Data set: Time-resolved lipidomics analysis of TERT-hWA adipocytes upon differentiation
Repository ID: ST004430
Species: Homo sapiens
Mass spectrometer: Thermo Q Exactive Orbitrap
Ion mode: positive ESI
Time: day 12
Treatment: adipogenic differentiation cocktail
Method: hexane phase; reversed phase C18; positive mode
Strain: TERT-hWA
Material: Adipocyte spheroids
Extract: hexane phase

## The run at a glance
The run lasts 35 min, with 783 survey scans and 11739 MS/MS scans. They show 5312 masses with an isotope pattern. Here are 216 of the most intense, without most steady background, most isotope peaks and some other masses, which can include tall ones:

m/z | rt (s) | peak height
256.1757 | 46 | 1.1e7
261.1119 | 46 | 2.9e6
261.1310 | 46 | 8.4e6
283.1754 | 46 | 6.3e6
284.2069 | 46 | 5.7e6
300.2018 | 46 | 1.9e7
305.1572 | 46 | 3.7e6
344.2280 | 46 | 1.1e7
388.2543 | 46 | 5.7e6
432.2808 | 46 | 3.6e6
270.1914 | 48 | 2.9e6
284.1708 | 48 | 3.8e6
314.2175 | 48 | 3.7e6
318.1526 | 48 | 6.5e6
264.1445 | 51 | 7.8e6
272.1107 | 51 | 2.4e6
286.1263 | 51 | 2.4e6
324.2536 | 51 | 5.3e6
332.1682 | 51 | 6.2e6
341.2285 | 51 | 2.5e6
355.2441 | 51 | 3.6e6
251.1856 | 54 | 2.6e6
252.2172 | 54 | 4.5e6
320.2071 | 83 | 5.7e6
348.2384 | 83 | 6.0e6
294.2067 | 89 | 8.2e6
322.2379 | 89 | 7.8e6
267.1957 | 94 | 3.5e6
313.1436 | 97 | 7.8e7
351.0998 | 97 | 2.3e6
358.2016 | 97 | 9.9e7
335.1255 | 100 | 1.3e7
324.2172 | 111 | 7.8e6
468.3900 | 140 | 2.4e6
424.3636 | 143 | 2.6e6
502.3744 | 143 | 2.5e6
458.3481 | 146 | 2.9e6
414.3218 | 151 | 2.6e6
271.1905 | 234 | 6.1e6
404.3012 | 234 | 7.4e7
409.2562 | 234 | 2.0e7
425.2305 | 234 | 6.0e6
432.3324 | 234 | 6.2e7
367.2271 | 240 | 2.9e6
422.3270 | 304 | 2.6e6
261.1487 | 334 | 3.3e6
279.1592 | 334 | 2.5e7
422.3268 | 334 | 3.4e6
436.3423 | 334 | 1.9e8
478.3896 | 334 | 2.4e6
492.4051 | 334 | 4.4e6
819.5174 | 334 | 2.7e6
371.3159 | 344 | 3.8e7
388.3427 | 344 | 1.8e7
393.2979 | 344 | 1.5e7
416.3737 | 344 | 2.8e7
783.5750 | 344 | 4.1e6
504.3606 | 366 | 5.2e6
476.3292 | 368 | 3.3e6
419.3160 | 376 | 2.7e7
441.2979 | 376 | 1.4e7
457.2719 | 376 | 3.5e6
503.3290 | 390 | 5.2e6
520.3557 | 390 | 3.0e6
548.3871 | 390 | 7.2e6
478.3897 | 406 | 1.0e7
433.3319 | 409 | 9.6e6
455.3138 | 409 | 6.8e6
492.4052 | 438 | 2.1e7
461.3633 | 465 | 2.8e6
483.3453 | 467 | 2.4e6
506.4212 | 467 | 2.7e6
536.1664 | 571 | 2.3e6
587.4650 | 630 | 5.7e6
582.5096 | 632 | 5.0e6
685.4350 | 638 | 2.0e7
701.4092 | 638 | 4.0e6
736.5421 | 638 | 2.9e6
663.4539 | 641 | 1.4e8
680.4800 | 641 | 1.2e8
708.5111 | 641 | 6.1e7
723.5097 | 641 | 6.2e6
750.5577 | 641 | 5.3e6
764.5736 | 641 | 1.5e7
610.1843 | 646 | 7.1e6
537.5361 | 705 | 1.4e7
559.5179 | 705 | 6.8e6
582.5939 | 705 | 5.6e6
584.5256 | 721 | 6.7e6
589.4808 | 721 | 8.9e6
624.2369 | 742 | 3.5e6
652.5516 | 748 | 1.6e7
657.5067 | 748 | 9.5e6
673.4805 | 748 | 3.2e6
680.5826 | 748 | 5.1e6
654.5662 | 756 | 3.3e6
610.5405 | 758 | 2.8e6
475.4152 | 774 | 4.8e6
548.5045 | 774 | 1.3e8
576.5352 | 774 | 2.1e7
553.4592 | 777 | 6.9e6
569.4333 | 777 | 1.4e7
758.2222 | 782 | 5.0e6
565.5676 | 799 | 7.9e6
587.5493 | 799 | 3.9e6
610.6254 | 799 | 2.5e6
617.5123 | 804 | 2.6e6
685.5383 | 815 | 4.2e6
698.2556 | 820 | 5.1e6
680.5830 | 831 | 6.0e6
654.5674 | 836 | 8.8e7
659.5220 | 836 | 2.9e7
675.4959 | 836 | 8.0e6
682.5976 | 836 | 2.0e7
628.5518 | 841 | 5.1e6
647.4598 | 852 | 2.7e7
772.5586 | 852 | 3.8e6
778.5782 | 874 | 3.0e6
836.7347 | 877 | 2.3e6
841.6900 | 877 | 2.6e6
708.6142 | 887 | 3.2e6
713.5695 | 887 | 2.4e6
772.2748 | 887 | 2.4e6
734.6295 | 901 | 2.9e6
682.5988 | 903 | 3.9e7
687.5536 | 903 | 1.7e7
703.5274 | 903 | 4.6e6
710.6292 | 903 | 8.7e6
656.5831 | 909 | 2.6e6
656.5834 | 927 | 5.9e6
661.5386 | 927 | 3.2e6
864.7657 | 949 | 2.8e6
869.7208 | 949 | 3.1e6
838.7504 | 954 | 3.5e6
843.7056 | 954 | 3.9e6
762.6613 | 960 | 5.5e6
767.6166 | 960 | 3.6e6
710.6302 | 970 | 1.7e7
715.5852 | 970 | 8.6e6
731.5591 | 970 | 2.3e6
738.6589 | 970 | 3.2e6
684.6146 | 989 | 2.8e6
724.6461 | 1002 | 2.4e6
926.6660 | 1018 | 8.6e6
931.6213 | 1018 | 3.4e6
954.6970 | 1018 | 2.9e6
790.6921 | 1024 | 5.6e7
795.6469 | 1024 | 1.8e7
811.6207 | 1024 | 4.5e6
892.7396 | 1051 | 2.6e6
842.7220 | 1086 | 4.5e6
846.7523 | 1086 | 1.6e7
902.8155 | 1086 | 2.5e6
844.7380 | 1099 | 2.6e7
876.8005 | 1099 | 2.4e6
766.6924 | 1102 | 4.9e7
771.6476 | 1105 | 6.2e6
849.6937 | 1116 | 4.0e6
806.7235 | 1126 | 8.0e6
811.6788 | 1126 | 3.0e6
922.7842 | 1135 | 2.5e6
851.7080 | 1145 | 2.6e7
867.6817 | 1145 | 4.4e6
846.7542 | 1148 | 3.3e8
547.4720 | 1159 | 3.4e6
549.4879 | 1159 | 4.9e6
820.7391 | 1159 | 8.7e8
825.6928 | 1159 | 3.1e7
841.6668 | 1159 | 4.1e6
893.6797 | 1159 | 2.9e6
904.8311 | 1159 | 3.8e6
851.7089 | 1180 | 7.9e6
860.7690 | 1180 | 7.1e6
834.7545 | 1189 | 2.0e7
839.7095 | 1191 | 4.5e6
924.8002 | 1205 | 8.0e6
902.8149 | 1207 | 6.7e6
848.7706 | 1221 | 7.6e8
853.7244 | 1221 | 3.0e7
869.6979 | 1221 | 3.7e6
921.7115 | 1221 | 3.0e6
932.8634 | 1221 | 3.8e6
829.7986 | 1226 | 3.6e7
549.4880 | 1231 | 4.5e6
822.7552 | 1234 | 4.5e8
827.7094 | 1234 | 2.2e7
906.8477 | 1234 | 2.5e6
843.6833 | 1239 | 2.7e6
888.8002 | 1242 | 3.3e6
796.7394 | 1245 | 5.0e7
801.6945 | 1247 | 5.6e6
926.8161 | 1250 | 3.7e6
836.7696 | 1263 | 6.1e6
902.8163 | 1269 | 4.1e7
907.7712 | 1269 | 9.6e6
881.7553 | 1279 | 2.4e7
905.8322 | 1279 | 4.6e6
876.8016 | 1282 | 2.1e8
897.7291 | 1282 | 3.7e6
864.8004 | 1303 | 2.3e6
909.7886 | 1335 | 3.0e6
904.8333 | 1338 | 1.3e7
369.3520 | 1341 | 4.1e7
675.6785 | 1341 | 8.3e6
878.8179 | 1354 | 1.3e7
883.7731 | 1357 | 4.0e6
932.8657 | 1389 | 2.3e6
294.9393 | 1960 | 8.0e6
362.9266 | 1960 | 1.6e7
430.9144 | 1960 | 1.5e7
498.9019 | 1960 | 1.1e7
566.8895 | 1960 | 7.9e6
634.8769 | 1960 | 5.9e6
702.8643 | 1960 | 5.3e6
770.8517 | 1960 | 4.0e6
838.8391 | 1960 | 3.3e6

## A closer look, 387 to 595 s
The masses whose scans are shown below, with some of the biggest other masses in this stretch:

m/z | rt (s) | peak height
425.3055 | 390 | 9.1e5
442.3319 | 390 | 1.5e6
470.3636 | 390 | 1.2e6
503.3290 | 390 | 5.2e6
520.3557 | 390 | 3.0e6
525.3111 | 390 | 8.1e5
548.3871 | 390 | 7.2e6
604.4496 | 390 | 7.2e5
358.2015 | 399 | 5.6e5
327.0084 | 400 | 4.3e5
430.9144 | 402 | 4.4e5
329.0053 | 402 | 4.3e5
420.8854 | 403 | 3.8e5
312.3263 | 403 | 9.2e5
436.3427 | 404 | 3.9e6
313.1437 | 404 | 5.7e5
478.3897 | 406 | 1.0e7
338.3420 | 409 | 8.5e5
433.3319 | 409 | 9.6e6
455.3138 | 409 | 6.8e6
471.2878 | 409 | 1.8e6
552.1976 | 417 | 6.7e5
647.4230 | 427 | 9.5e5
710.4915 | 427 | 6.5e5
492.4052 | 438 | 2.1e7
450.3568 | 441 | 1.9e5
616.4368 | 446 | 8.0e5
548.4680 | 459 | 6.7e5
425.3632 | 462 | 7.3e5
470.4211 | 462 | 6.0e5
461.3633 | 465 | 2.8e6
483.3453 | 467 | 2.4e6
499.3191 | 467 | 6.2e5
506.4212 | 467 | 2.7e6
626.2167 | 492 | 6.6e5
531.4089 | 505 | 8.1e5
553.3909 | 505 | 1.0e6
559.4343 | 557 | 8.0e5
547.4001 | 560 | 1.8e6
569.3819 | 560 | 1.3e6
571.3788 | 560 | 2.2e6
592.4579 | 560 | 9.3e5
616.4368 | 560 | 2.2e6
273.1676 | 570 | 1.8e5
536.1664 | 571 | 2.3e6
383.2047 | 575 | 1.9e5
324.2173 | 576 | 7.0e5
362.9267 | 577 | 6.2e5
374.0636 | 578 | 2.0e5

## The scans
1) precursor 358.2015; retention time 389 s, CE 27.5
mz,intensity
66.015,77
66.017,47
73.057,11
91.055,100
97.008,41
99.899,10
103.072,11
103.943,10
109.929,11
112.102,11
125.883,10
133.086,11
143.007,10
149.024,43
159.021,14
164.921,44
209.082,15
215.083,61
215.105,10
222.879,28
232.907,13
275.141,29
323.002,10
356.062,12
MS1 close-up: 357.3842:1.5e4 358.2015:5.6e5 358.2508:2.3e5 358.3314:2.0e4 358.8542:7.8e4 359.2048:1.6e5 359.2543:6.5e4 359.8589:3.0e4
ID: Tentative composition C21H28NO4+. Some main peaks are unassigned, so the spectrum may be mixed.

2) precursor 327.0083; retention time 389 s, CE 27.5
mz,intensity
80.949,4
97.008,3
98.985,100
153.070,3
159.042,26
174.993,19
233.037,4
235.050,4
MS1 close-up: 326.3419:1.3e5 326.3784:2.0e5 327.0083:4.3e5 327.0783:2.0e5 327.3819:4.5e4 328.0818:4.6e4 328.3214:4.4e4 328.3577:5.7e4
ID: Tentative composition C9H19Cl3O4P+.

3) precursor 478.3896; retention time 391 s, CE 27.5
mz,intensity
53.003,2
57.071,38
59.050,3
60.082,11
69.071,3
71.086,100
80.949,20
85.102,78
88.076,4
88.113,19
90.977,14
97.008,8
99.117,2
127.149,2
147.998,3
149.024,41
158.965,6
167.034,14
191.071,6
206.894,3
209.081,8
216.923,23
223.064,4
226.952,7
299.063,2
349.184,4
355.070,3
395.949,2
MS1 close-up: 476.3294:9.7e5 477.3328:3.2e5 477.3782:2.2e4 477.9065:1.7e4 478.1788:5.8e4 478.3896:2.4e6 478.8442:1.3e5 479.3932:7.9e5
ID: Tentative composition C29H52NO4+.
Chance of each structure for C29H48O4 [M+NH4]+:
- 1-O-decyl 2-O-undecyl benzene-1,2-dicarboxylate, CCCCCCCCCCCOC(=O)c1ccccc1C(=O)OCCCCCCCCCC (0.12)
- 2-O-octadecyl 1-O-propyl benzene-1,2-dicarboxylate, CCCCCCCCCCCCCCCCCCOC(=O)c1ccccc1C(=O)OCCC (0.03)
- none of these (0.85)
Peak formulas, by exact mass:
- 57.071 C4H9+
- 71.086 C5H11+
- 85.102 C6H13+
- 149.024 C8H5O3+
- 167.034 C8H7O4+
- 191.071 C11H11O3+
- 209.081 C11H13O4+

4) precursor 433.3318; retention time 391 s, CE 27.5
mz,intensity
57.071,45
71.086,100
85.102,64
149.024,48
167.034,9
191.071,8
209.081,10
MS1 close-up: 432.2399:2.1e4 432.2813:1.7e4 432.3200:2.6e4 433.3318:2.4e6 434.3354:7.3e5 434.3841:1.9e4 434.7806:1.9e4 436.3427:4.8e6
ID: C27H45O4+; most likely C27H44O4 as [M+H]+. No structure assigned.
Chance of each structure for C27H44O4 [M+H]+:
- CC(C)CCCCCCCOC(=O)c1ccccc1C(=O)OCCCCCCC(C)C (0.14)
- 2-O-decyl 1-O-nonyl benzene-1,2-dicarboxylate, CCCCCCCCCCOC(=O)c1ccccc1C(=O)OCCCCCCCCC (0.09)
- none of these (0.77)
Peak formulas, by exact mass:
- 57.071 C4H9+
- 71.086 C5H11+
- 85.102 C6H13+
- 149.024 C8H5O3+
- 167.034 C8H7O4+
- 191.071 C11H11O3+
- 209.081 C11H13O4+

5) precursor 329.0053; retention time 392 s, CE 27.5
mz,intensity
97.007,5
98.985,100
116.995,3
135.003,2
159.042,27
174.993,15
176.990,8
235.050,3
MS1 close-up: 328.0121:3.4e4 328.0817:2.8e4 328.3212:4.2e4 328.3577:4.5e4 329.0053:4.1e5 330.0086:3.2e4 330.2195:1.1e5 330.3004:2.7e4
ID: Tentative composition C9H19Cl3O4P+. What was isolated is the M+2 isotope of that ion.

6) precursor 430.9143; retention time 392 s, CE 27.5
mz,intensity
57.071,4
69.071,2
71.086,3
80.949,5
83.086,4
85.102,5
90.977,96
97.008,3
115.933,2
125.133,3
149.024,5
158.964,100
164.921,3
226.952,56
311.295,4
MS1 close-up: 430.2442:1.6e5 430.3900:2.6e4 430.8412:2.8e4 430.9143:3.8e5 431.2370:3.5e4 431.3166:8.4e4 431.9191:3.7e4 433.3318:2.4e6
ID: Reads as salt cluster ion.

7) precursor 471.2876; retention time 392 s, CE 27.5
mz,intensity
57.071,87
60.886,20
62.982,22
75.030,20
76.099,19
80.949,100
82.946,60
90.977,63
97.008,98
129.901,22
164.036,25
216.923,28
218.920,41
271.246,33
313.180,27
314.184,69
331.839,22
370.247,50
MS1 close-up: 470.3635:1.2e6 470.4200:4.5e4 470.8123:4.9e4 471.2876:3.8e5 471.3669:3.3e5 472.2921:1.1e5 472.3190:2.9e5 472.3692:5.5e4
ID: Comes out with scan 4, and together they fit one molecule, C27H44O4, as [M+H]+ there and [M+K]+ here. So this ion is probably C27H44KO4+.

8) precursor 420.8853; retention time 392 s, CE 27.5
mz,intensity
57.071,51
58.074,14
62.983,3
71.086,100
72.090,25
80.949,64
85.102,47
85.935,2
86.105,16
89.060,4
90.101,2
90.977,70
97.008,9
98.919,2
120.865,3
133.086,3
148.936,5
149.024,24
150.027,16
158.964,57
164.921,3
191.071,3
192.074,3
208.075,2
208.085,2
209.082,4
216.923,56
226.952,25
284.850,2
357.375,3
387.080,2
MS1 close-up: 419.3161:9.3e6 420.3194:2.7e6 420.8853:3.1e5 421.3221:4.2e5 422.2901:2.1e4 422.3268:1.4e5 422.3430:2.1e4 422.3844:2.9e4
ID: Reads as inorganic or metal-containing ion. This scan alone may not settle the call. The spectrum may be mixed.

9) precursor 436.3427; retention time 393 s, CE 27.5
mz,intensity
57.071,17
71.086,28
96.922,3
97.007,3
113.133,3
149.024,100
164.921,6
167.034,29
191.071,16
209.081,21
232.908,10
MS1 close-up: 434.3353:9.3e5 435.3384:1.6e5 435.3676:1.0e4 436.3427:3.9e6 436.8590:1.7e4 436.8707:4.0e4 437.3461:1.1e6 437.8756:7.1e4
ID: Tentatively Diisononyl phthalate, CC(C)CCCCCCOC(=O)c1ccccc1C(=O)OCCCCCCC(C)C or a related isomer (C26H42O4, [M+NH4]+). Class: Benzene and substituted derivatives.
Chance of each structure for C26H42O4 [M+NH4]+:
- Diisononyl phthalate, CC(C)CCCCCCOC(=O)c1ccccc1C(=O)OCCCCCCC(C)C (0.27)
- 3-O-pentadecyl 1-O-propyl benzene-1,3-dicarboxylate, CCCCCCCCCCCCCCCOC(=O)c1cccc(C(=O)OCCC)c1 (0.03)
- Dinonyl phthalate, CCCCCCCCCOC(=O)c1ccccc1C(=O)OCCCCCCCCC (0.03)
- Octyl decyl phthalate, CCCCCCCCCCOC(=O)c1ccccc1C(=O)OCCCCCCCC (0.03)
- none of these (0.64)
Peak formulas, by exact mass:
- 57.071 C4H9+
- 71.086 C5H11+
- 149.024 C8H5O3+
- 167.034 C8H7O4+
- 191.071 C11H11O3+
- 209.081 C11H13O4+

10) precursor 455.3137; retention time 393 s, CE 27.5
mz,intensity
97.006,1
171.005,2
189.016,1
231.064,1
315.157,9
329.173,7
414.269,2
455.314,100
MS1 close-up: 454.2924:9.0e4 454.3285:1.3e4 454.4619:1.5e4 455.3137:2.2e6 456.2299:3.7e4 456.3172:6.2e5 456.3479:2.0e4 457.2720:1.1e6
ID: Comes out with scan 4, and together they fit one molecule, C27H44O4, as [M+H]+ there and [M+Na]+ here. Tentatively CC(C)CCCCCCCOC(=O)c1ccccc1C(=O)OCCCCCCC(C)C or a related isomer (C27H44O4, [M+Na]+). Class: Benzene and substituted derivatives.
Peak formulas, by exact mass:
- 189.016 C8H6NaO4+
- 231.064 C11H12NaO4+
- 315.157 C17H24NaO4+
- 329.173 C18H26NaO4+
- 455.314 precursor

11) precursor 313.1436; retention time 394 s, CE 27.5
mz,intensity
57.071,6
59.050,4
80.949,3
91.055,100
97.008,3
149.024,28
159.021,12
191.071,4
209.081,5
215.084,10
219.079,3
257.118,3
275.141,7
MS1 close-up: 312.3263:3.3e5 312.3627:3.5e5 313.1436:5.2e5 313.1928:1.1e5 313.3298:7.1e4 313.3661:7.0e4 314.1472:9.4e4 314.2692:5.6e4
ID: [M+H]+ of C19H20O4; probably Benzyl butyl phthalate, CCCCOC(=O)c1ccccc1C(=O)OCc1ccccc1 or a near isomer. Class: Benzene and substituted derivatives.
Peak formulas, by exact mass:
- 57.071 C4H9+
- 91.055 C7H7+
- 149.024 C8H5O3+
- 209.081 C11H13O4+

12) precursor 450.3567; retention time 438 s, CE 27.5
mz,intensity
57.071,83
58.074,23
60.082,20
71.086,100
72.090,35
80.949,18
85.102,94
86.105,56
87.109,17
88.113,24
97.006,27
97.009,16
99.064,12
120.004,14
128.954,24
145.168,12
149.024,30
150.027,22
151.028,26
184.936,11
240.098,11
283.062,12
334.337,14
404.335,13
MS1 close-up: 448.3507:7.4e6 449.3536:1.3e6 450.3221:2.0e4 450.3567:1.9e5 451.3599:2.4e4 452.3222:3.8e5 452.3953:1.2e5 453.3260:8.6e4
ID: Fragments with one fitting formula: 88.113 C5H14N+, 85.102 C6H13+, 71.086 C5H11+, 60.082 C3H10N+.

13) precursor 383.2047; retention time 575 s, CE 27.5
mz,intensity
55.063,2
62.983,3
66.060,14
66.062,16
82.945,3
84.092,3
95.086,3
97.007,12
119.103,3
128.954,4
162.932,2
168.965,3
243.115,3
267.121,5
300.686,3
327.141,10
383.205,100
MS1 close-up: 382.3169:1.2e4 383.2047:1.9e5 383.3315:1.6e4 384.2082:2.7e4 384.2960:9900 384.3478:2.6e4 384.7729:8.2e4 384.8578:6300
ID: Ion formula C18H32NaO7+; adduct and structure open.

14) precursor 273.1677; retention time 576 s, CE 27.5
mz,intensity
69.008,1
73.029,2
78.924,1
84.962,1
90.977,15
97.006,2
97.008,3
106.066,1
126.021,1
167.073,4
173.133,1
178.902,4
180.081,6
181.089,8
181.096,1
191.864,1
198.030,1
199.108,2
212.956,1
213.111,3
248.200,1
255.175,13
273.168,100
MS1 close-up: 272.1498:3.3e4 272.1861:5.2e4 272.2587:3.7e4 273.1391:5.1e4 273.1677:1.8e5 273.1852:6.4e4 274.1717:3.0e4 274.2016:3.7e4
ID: Ion formula C12H26NaO5+; adduct and structure open. This ion alone may not settle the call. The spectrum may be mixed.

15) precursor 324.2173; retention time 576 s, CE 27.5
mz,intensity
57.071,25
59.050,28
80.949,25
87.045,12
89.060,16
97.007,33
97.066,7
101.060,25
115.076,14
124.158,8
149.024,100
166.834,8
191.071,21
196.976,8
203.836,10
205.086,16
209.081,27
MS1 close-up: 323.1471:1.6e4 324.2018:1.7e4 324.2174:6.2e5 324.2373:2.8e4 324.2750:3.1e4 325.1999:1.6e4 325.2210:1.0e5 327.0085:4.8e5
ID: C18H30NO4+; most likely C18H26O4 as [M+NH4]+. No structure assigned. Class: Benzene and substituted derivatives.
Peak formulas, by exact mass:
- 57.071 C4H9+
- 59.050 C3H7O+
- 87.045 C4H7O2+
- 97.066 C6H9O+
- 101.060 C5H9O2+
- 115.076 C6H11O2+
- 149.024 C8H5O3+
- 209.081 C11H13O4+

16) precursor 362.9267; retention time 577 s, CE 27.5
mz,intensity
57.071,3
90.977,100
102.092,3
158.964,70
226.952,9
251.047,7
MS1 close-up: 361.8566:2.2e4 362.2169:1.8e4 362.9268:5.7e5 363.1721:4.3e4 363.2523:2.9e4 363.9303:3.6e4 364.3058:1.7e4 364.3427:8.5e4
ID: Reads as salt cluster ion.

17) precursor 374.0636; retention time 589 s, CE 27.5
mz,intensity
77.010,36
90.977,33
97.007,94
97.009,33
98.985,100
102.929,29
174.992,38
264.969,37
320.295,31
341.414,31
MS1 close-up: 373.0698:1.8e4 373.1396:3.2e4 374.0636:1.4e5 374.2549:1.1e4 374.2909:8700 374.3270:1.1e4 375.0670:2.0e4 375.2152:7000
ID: Reads as inorganic or metal-containing ion. This scan alone may not settle the call.

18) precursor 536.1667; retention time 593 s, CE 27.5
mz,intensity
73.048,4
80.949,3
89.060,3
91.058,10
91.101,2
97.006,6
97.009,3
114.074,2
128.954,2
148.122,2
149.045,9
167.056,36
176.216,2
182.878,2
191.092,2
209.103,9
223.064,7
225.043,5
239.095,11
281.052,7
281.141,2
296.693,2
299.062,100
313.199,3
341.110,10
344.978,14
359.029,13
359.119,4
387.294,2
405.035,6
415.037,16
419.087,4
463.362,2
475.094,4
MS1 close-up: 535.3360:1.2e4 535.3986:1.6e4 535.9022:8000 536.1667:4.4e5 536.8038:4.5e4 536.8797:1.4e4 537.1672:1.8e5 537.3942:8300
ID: Reads as siloxane background ion.

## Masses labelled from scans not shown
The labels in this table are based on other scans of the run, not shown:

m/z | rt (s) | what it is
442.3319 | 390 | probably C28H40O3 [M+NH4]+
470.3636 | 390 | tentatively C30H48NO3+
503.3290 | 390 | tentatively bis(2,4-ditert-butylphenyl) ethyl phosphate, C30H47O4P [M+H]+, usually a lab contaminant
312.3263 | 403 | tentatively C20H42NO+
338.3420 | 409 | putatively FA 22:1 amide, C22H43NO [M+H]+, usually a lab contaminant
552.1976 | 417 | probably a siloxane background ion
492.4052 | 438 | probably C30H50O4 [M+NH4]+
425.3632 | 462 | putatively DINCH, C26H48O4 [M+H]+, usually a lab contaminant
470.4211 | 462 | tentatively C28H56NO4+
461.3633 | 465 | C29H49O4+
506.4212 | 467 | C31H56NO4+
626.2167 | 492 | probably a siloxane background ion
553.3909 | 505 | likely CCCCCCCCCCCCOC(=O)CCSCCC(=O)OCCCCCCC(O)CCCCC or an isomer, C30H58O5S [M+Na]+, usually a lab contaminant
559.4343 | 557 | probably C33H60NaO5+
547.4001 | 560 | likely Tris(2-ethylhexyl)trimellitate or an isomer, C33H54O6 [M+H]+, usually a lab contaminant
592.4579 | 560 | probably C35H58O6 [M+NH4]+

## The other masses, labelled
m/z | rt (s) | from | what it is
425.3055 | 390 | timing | probably [M+H]+ of the molecule that gives 442.3319 (C28H40O3)
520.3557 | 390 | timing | probably [M+NH4]+ of the molecule that gives 503.3290 (tentatively bis(2,4-ditert-butylphenyl) ethyl phosphate), usually a lab contaminant
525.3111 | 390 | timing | probably [M+Na]+ of the molecule that gives 503.3290 (tentatively bis(2,4-ditert-butylphenyl) ethyl phosphate), usually a lab contaminant
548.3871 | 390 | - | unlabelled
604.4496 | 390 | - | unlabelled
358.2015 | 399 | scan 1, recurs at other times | tentatively C21H28NO4+ (the spectrum may be mixed) (perhaps background, or a peak's tail)
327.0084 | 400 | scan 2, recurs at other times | tentatively C9H19Cl3O4P+ (perhaps background, or a peak's tail)
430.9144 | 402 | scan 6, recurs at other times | probably a salt cluster ion (perhaps background, or a peak's tail)
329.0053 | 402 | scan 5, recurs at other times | perhaps an isotope peak of C9H19Cl3O4P+ (perhaps background, or a peak's tail)
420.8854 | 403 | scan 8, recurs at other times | probably an inorganic or metal-containing ion (perhaps background, or a peak's tail)
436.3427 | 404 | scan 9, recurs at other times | tentatively Diisononyl phthalate or an isomer, C26H42O4 [M+NH4]+, usually a lab contaminant (perhaps background, or a peak's tail)
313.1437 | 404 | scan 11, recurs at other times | likely Benzyl butyl phthalate or an isomer, C19H20O4 [M+H]+, usually a lab contaminant (perhaps background, or a peak's tail)
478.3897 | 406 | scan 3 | tentatively C29H52NO4+
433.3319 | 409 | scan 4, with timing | probably [M+H]+ of the molecule that gives 455.3138 (tentatively CC(C)CCCCCCCOC(=O)c1ccccc1C(=O)OCCCCCCC(C)C or an isomer), usually a lab contaminant
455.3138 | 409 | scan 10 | tentatively CC(C)CCCCCCCOC(=O)c1ccccc1C(=O)OCCCCCCC(C)C or an isomer, C27H44O4 [M+Na]+, usually a lab contaminant
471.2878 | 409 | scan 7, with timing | probably [M+K]+ of the molecule that gives 455.3138 (tentatively CC(C)CCCCCCCOC(=O)c1ccccc1C(=O)OCCCCCCC(C)C or an isomer), usually a lab contaminant
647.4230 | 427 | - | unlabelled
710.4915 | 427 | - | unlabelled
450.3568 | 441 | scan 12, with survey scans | probably an isotope peak of 447.3474
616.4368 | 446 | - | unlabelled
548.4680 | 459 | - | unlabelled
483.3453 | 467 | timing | probably [M+Na]+ of the molecule that gives 461.3633 (C29H48O4)
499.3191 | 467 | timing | probably [M+K]+ of the molecule that gives 461.3633 (C29H48O4)
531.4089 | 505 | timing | probably [M+H]+ of the molecule that gives 553.3909 (likely CCCCCCCCCCCCOC(=O)CCSCCC(=O)OCCCCCCC(O)CCCCC or an isomer), usually a lab contaminant
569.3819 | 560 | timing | probably [M+Na]+ of the molecule that gives 547.4001 (likely Tris(2-ethylhexyl)trimellitate or an isomer), usually a lab contaminant
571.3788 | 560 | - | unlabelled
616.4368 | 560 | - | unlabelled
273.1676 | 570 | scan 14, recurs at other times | probably C12H26NaO5+ (the spectrum may be mixed) (perhaps background, or a peak's tail)
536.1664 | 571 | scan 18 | probably a siloxane background ion
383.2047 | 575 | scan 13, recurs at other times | probably C18H32NaO7+ (perhaps background, or a peak's tail)
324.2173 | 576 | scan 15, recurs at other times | probably C18H26O4 [M+NH4]+ (perhaps background, or a peak's tail)
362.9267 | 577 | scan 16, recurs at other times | probably a salt cluster ion (perhaps background, or a peak's tail)
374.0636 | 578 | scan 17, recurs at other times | probably an inorganic or metal-containing ion (perhaps background, or a peak's tail)

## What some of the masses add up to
- At 390 s, 3 masses probably come from one molecule, tentatively bis(2,4-ditert-butylphenyl) ethyl phosphate (C30H47O4P), usually a lab contaminant: 503.3290 [M+H]+, 525.3111 [M+Na]+ and 520.3557 [M+NH4]+.
- At 390 s, 2 masses probably come from one molecule, C28H40O3: 442.3319 [M+NH4]+ and 425.3055 [M+H]+.
- At 409 s, 3 masses probably come from one molecule, tentatively CC(C)CCCCCCCOC(=O)c1ccccc1C(=O)OCCCCCCC(C)C or an isomer (C27H44O4), usually a lab contaminant: 455.3138 [M+Na]+, 433.3319 [M+H]+ and 471.2878 [M+K]+.
- At 465 s, 3 masses probably come from one molecule, C29H48O4: 461.3633 [M+H]+, 483.3453 [M+Na]+ and 499.3191 [M+K]+.
- At 505 s, 2 masses probably come from one molecule, likely CCCCCCCCCCCCOC(=O)CCSCCC(=O)OCCCCCCC(O)CCCCC or an isomer (C30H58O5S), usually a lab contaminant: 553.3909 [M+Na]+ and 531.4089 [M+H]+.
- At 560 s, 2 masses probably come from one molecule, likely Tris(2-ethylhexyl)trimellitate or an isomer (C33H54O6), usually a lab contaminant: 547.4001 [M+H]+ and 569.3819 [M+Na]+.